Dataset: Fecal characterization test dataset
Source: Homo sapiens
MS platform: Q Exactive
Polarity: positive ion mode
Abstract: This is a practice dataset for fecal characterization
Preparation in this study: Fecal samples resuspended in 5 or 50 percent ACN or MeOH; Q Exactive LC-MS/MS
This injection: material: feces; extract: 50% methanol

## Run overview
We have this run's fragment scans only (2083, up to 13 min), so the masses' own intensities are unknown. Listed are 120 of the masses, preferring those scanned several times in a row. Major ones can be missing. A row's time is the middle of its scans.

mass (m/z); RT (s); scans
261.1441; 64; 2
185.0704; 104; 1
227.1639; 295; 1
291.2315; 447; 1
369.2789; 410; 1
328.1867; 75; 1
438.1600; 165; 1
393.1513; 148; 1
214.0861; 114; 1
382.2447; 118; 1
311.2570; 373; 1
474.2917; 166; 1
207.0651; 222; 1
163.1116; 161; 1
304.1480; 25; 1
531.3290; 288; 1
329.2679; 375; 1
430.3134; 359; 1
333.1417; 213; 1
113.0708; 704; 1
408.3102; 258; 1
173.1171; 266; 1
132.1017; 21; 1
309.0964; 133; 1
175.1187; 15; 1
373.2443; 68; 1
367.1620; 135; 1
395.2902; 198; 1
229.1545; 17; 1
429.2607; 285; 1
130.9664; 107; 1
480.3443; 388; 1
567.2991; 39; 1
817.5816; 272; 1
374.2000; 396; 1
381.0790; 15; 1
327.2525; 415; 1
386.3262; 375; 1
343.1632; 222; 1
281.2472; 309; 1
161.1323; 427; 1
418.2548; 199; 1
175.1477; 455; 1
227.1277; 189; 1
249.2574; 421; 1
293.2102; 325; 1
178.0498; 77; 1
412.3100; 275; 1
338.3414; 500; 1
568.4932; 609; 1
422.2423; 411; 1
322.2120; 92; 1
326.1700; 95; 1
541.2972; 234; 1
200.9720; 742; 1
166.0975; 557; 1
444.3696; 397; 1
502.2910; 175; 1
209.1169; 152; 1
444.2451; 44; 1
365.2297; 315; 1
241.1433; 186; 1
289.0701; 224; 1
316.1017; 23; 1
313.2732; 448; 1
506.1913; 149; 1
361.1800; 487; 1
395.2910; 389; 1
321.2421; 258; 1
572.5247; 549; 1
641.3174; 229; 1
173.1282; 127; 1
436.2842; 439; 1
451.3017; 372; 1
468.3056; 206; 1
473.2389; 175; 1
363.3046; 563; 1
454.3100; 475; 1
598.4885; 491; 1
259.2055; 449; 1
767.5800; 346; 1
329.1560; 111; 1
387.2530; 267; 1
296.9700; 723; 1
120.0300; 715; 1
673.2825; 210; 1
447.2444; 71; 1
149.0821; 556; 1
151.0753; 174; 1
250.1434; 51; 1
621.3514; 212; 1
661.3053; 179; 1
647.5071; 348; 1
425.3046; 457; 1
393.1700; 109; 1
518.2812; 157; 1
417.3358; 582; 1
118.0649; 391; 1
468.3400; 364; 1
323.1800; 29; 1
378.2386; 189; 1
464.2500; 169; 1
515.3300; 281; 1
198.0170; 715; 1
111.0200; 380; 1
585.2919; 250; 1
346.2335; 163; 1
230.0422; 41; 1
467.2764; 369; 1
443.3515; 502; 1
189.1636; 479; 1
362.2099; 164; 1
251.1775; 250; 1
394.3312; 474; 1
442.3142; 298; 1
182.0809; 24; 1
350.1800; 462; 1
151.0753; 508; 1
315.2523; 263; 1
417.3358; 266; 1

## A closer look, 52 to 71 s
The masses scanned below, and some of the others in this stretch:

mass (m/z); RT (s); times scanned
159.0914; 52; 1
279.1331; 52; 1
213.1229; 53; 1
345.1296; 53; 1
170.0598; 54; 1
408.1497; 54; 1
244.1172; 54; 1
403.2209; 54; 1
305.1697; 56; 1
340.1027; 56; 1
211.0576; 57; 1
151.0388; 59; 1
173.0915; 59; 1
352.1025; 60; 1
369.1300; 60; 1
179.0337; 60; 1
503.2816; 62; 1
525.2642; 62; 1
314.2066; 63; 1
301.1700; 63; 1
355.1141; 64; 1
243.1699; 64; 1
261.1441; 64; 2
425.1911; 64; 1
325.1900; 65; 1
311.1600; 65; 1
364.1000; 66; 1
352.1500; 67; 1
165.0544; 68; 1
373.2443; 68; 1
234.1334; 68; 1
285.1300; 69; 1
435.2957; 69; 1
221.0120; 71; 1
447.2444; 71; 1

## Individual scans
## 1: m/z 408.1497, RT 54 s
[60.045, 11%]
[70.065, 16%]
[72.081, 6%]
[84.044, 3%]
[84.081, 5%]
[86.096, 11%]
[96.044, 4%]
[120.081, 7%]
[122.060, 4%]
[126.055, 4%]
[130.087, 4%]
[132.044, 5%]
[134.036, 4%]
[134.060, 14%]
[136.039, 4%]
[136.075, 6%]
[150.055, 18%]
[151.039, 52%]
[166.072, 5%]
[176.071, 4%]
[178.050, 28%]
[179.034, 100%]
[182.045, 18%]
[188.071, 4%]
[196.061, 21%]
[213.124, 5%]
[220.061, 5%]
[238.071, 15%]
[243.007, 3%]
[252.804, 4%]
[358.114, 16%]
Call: The ion is C16H26NO11+. Likely class: Organooxygen compounds.
Annotated peaks:
- 358.114 = C15H20NO9+
- 220.061 = C11H10NO4+
- 196.061 = C9H10NO4+
- 182.045 = C8H8NO4+
- 179.034 = C9H7O4+
- 178.050 = C9H8NO3+
- 151.039 = C8H7O3+
- 150.055 = C8H8NO2+
- 136.075 = C8H10NO+
- 136.039 = C7H6NO2+
- 134.060 = C8H8NO+
- 132.044 = C8H6NO+
- 130.087 = C6H12NO2+
- 122.060 = C7H8NO+
- 120.081 = C8H10N+
- 86.096 = C5H12N+
- 84.081 = C5H10N+
- 72.081 = C4H10N+
- 70.065 = C4H8N+
- 60.045 = C2H6NO+

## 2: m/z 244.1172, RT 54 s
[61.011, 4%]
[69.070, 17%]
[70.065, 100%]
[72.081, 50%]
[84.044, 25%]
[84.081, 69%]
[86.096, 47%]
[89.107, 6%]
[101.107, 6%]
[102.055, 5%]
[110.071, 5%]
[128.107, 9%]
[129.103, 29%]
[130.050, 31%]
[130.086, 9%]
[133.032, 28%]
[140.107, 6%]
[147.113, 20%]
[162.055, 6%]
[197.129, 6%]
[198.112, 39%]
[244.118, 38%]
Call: The ion is C11H18NO5+. Likely class: Carboxylic acids and derivatives.
Annotated peaks:
- 244.118 = precursor
- 198.112 = C10H16NO3+ (loss of CH2O2)
- 162.055 = C9H8NO2+
- 140.107 = C8H14NO+
- 130.086 = C6H12NO2+
- 130.050 = C5H8NO3+
- 128.107 = C7H14NO+
- 102.055 = C4H8NO2+
- 86.096 = C5H12N+
- 84.081 = C5H10N+
- 84.044 = C4H6NO+
- 72.081 = C4H10N+
- 70.065 = C4H8N+
- 69.070 = C5H9+

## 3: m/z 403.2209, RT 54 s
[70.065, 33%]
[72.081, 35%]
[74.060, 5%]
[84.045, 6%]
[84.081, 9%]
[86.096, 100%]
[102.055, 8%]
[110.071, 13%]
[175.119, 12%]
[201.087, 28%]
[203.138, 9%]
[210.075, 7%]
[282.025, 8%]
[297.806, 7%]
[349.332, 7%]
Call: Fragments with one fitting formula: 110.071 C5H8N3+, 102.055 C4H8NO2+, 86.096 C5H12N+, 84.081 C5H10N+, 84.045 C4H6NO+, 74.060 C3H8NO+, 72.081 C4H10N+, 70.065 C4H8N+. Commonly read as 86.096 (leucine or isoleucine immonium), 70.065 (proline immonium), though other structures fit. No confident formula. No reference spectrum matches.

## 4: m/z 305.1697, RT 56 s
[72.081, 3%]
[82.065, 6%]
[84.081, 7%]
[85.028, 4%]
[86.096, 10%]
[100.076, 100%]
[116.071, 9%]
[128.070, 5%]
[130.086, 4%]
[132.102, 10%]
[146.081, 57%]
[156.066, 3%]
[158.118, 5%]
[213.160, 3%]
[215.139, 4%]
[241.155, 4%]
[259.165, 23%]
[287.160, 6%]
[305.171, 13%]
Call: Likely formula C13H24N2O6 ([M+H]+, ion C13H25N2O6+).
Annotated peaks:
- 305.171 = precursor
- 287.160 = C13H23N2O5+ (loss of H2O)
- 259.165 = C12H23N2O4+ (loss of CH2O2)
- 241.155 = C12H21N2O3+ (loss of CH2O2 + H2O)
- 158.118 = C8H16NO2+
- 146.081 = C6H12NO3+
- 132.102 = C6H14NO2+
- 128.070 = C6H10NO2+
- 116.071 = C5H10NO2+
- 100.076 = C5H10NO+
- 86.096 = C5H12N+
- 85.028 = C4H5O2+
- 84.081 = C5H10N+
- 82.065 = C5H8N+

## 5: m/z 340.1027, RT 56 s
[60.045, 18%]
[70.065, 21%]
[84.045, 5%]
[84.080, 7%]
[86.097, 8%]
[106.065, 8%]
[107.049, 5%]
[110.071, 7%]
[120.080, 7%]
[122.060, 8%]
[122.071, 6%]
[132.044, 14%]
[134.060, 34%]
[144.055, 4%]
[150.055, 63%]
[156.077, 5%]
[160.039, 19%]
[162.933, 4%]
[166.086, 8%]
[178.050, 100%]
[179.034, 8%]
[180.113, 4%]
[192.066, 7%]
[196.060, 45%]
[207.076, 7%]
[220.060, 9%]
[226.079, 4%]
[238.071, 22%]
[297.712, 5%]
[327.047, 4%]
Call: The ion is C15H18NO8+.
Annotated peaks:
- 238.071 = C11H12NO5+
- 220.060 = C11H10NO4+
- 196.060 = C9H10NO4+
- 192.066 = C10H10NO3+
- 179.034 = C9H7O4+
- 178.050 = C9H8NO3+
- 166.086 = C9H12NO2+
- 160.039 = C9H6NO2+
- 150.055 = C8H8NO2+
- 134.060 = C8H8NO+
- 132.044 = C8H6NO+
- 122.060 = C7H8NO+
- 120.080 = C8H10N+
- 107.049 = C7H7O+
- 106.065 = C7H8N+
- 86.097 = C5H12N+
- 84.080 = C5H10N+
- 84.045 = C4H6NO+
- 70.065 = C4H8N+
- 60.045 = C2H6NO+

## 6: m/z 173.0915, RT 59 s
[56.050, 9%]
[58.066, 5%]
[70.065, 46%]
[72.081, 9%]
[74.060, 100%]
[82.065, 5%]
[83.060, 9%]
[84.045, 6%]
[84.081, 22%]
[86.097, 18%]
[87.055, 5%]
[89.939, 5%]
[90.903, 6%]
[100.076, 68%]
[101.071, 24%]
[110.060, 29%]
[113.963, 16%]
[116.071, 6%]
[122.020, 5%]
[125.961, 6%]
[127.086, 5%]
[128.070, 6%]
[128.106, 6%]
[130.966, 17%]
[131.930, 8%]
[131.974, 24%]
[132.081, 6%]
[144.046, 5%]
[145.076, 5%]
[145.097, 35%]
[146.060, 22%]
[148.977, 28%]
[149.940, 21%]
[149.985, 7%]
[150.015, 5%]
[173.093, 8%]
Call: The ion is C7H13N2O3+.
Annotated peaks:
- 173.093 = precursor
- 145.097 = C6H13N2O2+ (loss of CO)
- 128.070 = C6H10NO2+ (loss of CH3NO)
- 127.086 = C6H11N2O+ (loss of CH2O2)
- 116.071 = C5H10NO2+ (loss of C2H3NO)
- 110.060 = C6H8NO+ (loss of CH5NO2)
- 101.071 = C4H9N2O+ (loss of C3H4O2)
- 100.076 = C5H10NO+ (loss of C2H3NO2)
- 87.055 = C3H7N2O+ (loss of C4H6O2)
- 86.097 = C5H12N+ (loss of C2HNO3)
- 84.081 = C5H10N+ (loss of C2H3NO3)
- 84.045 = C4H6NO+ (loss of C3H7NO2)
- 83.060 = C4H7N2+ (loss of C3H6O3)
- 82.065 = C5H8N+ (loss of C2H5NO3)
- 74.060 = C3H8NO+ (loss of C4H5NO2)
- 72.081 = C4H10N+
- 70.065 = C4H8N+
- 58.066 = C3H8N+
- 56.050 = C3H6N+

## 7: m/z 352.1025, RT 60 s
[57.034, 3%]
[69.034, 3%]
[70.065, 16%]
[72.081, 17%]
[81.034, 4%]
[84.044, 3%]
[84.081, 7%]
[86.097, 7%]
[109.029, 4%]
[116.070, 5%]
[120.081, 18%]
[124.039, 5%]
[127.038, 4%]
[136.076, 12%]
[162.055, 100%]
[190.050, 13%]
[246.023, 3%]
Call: The ion is C16H18NO8+.
Annotated peaks:
- 190.050 = C10H8NO3+
- 162.055 = C9H8NO2+
- 136.076 = C8H10NO+
- 124.039 = C6H6NO2+
- 120.081 = C8H10N+
- 116.070 = C5H10NO2+
- 86.097 = C5H12N+
- 84.081 = C5H10N+
- 72.081 = C4H10N+
- 70.065 = C4H8N+

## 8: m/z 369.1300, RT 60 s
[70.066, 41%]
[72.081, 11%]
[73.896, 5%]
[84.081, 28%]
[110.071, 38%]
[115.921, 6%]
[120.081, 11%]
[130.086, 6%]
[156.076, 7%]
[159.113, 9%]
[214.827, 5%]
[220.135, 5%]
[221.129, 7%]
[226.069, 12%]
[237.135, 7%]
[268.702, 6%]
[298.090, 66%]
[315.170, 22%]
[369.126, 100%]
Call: Fragments with one fitting formula: 159.113 C7H15N2O2+, 130.086 C6H12NO2+, 120.081 C8H10N+, 110.071 C5H8N3+, 84.081 C5H10N+, 72.081 C4H10N+, 70.066 C4H8N+. Commonly read as 120.081 (phenylalanine immonium), 110.071 (histidine immonium), 84.081 (lysine or pipecolate immonium), though other structures fit. No confident formula. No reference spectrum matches.

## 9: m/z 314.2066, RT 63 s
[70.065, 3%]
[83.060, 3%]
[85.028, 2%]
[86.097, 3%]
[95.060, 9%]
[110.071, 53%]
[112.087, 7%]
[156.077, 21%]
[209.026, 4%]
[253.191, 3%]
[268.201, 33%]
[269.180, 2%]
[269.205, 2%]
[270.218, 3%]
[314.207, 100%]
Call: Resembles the [M+H]+ spectrum of a known compound (CCCCCCCCC(=O)NC(Cc1c[nH]cn1)C(=O)O, m/z 296.1969); the precursor differs by +H2O. Ion formula C15H28N3O4+. Suggests water added: a hydrated form, or a less dehydrated ion of the same compound. The scaffold is a hypothesis.
Annotated peaks:
- 314.207 = precursor
- 270.218 = C14H28N3O2+ (loss of CO2)
- 268.201 = C14H26N3O2+ (loss of CH2O2)
- 253.191 = C14H25N2O2+ (loss of CH3NO2)
- 156.077 = C6H10N3O2+
- 112.087 = C5H10N3+
- 110.071 = C5H8N3+
- 95.060 = C5H7N2+
- 86.097 = C5H12N+
- 83.060 = C4H7N2+
- 70.065 = C4H8N+

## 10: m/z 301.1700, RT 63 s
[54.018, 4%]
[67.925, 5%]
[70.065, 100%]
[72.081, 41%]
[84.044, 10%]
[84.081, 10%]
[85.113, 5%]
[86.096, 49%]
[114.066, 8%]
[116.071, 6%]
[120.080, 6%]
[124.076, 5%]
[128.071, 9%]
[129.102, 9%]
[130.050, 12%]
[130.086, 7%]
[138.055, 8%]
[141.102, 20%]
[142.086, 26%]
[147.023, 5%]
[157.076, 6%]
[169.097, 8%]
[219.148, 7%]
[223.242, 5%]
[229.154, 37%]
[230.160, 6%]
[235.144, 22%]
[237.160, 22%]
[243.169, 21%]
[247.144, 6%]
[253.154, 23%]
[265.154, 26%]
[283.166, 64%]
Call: Fragments with one fitting formula: 169.097 C8H13N2O2+, 157.076 C10H9N2+, 141.102 C7H13N2O+, 128.071 C6H10NO2+, 120.080 C8H10N+, 116.071 C5H10NO2+, 114.066 C4H8N3O+, 86.096 C5H12N+, 84.081 C5H10N+, 84.044 C4H6NO+, 72.081 C4H10N+, 70.065 C4H8N+. Commonly read as 86.096 (leucine or isoleucine immonium), 70.065 (proline immonium), though other structures fit. No confident formula. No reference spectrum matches.

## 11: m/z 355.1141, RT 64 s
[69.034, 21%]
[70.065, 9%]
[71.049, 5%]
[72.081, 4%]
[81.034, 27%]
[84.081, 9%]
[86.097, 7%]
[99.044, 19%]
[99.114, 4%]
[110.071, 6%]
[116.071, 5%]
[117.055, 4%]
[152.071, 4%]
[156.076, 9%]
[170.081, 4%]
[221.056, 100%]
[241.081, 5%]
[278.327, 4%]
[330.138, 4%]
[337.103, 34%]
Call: Likely formula C15H18N2O8 ([M+H]+, ion C15H19N2O8+). A better scan would help confirm this.
Annotated peaks:
- 337.103 = C15H17N2O7+ (loss of H2O)
- 241.081 = C10H13N2O5+
- 221.056 = C10H9N2O4+
- 170.081 = C8H12NO3+
- 152.071 = C8H10NO2+
- 117.055 = C5H9O3+
- 116.071 = C5H10NO2+
- 99.044 = C5H7O2+
- 86.097 = C5H12N+
- 84.081 = C5H10N+
- 81.034 = C5H5O+
- 72.081 = C4H10N+
- 71.049 = C4H7O+
- 70.065 = C4H8N+
- 69.034 = C4H5O+

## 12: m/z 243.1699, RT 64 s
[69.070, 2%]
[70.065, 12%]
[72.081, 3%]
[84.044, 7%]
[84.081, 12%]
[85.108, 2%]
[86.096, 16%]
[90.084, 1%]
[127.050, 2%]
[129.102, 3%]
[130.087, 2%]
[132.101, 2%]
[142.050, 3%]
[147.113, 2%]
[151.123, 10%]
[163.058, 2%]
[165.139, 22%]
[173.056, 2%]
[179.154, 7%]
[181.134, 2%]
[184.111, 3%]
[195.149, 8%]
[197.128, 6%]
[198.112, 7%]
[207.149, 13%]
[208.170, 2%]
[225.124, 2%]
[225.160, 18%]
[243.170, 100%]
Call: The ion is C12H23N2O3+.
Annotated peaks:
- 243.170 = precursor
- 225.160 = C12H21N2O2+ (loss of H2O)
- 207.149 = C12H19N2O+ (loss of 2 H2O)
- 198.112 = C10H16NO3+ (loss of C2H7N)
- 197.128 = C10H17N2O2+ (loss of C2H6O)
- 195.149 = C11H19N2O+ (loss of CH4O2)
- 181.134 = C10H17N2O+ (loss of C2H6O2)
- 179.154 = C11H19N2+ (loss of CH2O2 + H2O)
- 165.139 = C10H17N2+ (loss of C2H6O3)
- 151.123 = C9H15N2+ (loss of C3H8O3)
- 147.113 = C6H15N2O2+ (loss of C6H8O)
- 142.050 = C6H8NO3+
- 132.101 = C6H14NO2+
- 130.087 = C6H12NO2+
- 129.102 = C6H13N2O+
- 127.050 = C5H7N2O2+
- 86.096 = C5H12N+
- 84.081 = C5H10N+
- 84.044 = C4H6NO+
- 72.081 = C4H10N+
- 70.065 = C4H8N+
- 69.070 = C5H9+

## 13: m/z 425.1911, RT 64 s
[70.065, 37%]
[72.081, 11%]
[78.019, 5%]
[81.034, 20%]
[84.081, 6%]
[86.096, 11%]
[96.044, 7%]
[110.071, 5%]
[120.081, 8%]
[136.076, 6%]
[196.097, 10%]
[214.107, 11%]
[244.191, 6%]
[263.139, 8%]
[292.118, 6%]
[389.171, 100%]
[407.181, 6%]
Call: Likely formula C20H28N2O8 ([M+H]+, ion C20H29N2O8+).
Annotated peaks:
- 407.181 = C20H27N2O7+ (loss of H2O)
- 389.171 = C20H25N2O6+ (loss of 2 H2O)
- 292.118 = C15H18NO5+
- 263.139 = C14H19N2O3+
- 214.107 = C10H16NO4+
- 196.097 = C10H14NO3+
- 136.076 = C8H10NO+
- 120.081 = C8H10N+
- 96.044 = C5H6NO+
- 86.096 = C5H12N+
- 84.081 = C5H10N+
- 81.034 = C5H5O+
- 78.019 = CH4NO3+
- 72.081 = C4H10N+
- 70.065 = C4H8N+
Possible structures for C20H28N2O8 [M+H]+ (probability):
- O=C(O)C(Cc1ccccc1)NC(=O)C1CCCN1CC(=O)C(O)C(O)C(O)CO (in silico) 10%
- O=C(O)C(Cc1ccccc1)NC(=O)C1CCCN1CC1(O)OC(CO)C(O)C1O (in silico) 9%
- none of these 81%

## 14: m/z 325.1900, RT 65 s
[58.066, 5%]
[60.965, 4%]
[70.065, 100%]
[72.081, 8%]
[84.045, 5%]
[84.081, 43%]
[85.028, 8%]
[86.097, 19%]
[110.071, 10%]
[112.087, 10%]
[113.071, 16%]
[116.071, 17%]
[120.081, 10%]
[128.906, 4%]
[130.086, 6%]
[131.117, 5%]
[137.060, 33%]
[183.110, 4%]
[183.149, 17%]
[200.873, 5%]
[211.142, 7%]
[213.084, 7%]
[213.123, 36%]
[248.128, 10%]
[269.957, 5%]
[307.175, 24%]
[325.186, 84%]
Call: Fragments with one fitting formula: 120.081 C8H10N+, 116.071 C5H10NO2+, 113.071 C5H9N2O+, 112.087 C5H10N3+, 110.071 C5H8N3+, 86.097 C5H12N+, 85.028 C4H5O2+, 84.081 C5H10N+, 84.045 C4H6NO+, 72.081 C4H10N+, 70.065 C4H8N+. Commonly read as 86.097 (leucine or isoleucine immonium), 84.081 (lysine or pipecolate immonium), 70.065 (proline immonium), though other structures fit. Ranked ion formulas (unconfirmed): C12H29N4O4S+, score 0.24. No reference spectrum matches.

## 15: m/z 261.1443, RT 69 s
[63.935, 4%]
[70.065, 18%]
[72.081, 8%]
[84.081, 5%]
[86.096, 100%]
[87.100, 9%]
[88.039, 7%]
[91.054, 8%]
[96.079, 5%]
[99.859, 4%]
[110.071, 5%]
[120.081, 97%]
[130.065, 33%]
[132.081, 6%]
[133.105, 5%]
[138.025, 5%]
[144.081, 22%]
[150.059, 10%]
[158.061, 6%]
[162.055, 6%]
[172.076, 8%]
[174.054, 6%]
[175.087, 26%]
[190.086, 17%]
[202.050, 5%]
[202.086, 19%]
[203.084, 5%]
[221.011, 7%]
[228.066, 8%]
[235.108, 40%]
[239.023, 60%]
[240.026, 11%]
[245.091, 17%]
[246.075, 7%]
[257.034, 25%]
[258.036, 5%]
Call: Tentative composition C11H21N2O5+. Likely class: Carboxylic acids and derivatives.
Annotated peaks:
- 190.086 = C11H12NO2+
- 175.087 = C10H11N2O+
- 172.076 = C11H10NO+
- 162.055 = C9H8NO2+
- 158.061 = C10H8NO+
- 144.081 = C10H10N+
- 132.081 = C9H10N+
- 130.065 = C9H8N+
- 120.081 = C8H10N+
- 91.054 = C7H7+
- 88.039 = C3H6NO2+
- 86.096 = C5H12N+
- 84.081 = C5H10N+
- 72.081 = C4H10N+
- 70.065 = C4H8N+

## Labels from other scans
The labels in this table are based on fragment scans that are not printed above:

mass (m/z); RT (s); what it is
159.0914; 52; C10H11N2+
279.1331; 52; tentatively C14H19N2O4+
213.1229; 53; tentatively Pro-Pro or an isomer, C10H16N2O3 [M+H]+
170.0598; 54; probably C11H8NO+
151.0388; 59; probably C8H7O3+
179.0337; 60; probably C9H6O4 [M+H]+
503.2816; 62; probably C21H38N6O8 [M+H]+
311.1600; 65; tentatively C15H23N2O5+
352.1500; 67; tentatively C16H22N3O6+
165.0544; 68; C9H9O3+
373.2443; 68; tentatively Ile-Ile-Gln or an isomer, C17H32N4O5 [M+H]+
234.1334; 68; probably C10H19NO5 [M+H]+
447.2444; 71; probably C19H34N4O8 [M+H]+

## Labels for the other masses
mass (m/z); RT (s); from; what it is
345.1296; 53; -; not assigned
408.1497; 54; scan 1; C16H26NO11+
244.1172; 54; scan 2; C11H18NO5+
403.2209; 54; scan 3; not assigned
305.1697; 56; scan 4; probably C13H24N2O6 [M+H]+
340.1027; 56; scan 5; C15H18NO8+
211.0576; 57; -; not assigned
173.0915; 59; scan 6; C7H13N2O3+
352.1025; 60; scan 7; C16H18NO8+
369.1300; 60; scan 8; not assigned
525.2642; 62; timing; probably [M+Na]+ of the molecule that gives 503.2816 (C21H38N6O8)
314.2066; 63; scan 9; C15H28N3O4+
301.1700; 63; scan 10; not assigned
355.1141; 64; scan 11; probably C15H18N2O8 [M+H]+
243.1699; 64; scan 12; C12H23N2O3+
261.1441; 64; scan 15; tentatively C11H21N2O5+
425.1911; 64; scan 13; probably C20H28N2O8 [M+H]+
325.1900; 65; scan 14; not assigned
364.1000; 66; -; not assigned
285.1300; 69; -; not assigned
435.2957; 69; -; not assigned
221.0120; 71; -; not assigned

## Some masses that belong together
- At 62 s, 2 masses probably come from one molecule, C21H38N6O8: 503.2816 [M+H]+ and 525.2642 [M+Na]+.